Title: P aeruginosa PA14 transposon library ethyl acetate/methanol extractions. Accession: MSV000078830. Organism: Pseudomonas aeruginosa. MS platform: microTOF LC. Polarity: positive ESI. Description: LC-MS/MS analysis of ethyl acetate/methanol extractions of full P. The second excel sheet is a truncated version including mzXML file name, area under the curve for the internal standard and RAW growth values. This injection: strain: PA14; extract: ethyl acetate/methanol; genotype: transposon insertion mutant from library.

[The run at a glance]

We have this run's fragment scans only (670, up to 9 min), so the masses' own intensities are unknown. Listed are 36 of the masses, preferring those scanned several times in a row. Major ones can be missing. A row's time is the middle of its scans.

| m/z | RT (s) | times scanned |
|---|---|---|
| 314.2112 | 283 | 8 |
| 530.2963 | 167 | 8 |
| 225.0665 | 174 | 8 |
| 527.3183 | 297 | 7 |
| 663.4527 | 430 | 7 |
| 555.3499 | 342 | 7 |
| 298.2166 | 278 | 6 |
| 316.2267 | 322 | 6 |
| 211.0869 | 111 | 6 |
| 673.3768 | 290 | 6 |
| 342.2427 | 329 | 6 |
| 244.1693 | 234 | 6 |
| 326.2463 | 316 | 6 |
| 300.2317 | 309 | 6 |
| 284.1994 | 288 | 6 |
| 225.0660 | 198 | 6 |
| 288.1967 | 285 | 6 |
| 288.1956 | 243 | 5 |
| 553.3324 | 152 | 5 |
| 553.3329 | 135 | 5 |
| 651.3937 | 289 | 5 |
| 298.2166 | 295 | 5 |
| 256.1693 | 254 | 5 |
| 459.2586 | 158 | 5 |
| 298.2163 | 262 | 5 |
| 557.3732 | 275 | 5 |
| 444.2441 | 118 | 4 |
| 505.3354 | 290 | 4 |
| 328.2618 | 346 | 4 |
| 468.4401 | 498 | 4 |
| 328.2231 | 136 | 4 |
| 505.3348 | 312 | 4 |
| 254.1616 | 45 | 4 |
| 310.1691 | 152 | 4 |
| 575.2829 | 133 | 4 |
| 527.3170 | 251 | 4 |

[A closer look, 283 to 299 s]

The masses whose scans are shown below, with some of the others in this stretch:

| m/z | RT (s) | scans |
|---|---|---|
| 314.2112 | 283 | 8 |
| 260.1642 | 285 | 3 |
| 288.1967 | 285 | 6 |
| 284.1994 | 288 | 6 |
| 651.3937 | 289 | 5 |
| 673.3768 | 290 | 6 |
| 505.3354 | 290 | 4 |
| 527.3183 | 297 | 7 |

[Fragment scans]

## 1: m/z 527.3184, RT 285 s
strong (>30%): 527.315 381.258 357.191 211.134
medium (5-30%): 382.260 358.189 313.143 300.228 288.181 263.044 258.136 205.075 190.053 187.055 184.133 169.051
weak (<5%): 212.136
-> [M+Na]+ of C26H48O9; probably Rha-C10-C10, CCCCCCCC(CC(=O)O)OC(=O)CC(CCCCCCC)OC1OC(C)C(O)C(O)C1O or a near isomer. Likely class: Fatty Acyls.
Peaks: m/z 527.315 C26H48NaO9+ (precursor) | m/z 381.258 C20H38NaO5+ | m/z 211.134 C12H19O3+ | m/z 169.051 C8H9O4+

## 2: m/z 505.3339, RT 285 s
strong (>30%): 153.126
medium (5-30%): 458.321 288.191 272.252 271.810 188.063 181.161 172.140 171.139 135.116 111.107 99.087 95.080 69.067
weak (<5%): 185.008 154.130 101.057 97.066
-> [M+H]+ of C26H48O9; a weak lead is Rha-C10-C10, CCCCCCCC(CC(=O)O)OC(=O)CC(CCCCCCC)OC1OC(C)C(O)C(O)C1O or something close to it. This scan alone may not settle the call.
Peaks: m/z 185.008 C7H5O6+ | m/z 171.139 C10H19O2+ | m/z 153.126 C10H17O+ | m/z 135.116 C10H15+ | m/z 97.066 C6H9O+
Chance of each structure for C26H48O9 [M+H]+: Rha-C10-C10, CCCCCCCC(CC(=O)O)OC(=O)CC(CCCCCCC)OC1OC(C)C(O)C(O)C1O, p=38% | none of these, p=62%

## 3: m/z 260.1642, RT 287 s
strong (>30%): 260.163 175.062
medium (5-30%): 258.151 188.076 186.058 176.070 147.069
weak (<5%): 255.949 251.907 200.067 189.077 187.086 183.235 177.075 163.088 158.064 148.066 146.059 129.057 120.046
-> Ion C16H22NO2+, likely [M+H]+ of C16H21NO2; structure open.
Peaks: m/z 260.163 C16H22NO2+ (precursor) | m/z 176.070 C10H10NO2+ | m/z 146.059 C9H8NO+
Chance of each structure for C16H21NO2 [M+H]+: 2-heptyl-3-hydroxy-4(1H)-Quinolone, CCCCCCCc1nc2ccccc2c(O)c1O, p=38% | none of these, p=62%

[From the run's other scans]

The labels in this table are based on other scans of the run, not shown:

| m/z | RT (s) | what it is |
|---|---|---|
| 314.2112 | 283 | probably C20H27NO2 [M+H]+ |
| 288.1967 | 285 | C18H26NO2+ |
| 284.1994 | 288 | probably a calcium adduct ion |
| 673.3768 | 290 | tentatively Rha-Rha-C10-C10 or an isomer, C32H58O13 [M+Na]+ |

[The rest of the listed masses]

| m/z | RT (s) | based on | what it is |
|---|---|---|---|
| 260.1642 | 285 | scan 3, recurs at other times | probably C16H21NO2 [M+H]+ (perhaps background, or a peak's tail) |
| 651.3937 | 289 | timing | probably [M+H]+ of the molecule that gives 673.3768 (tentatively Rha-Rha-C10-C10 or an isomer) |
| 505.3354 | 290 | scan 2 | tentatively Rha-C10-C10 or an isomer, C26H48O9 [M+H]+ |
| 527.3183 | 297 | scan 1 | likely Rha-C10-C10 or an isomer, C26H48O9 [M+Na]+ |

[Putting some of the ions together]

- At 290 s, 2 masses probably come from one molecule, tentatively Rha-Rha-C10-C10 or an isomer (C32H58O13): 673.3768 [M+Na]+ and 651.3937 [M+H]+.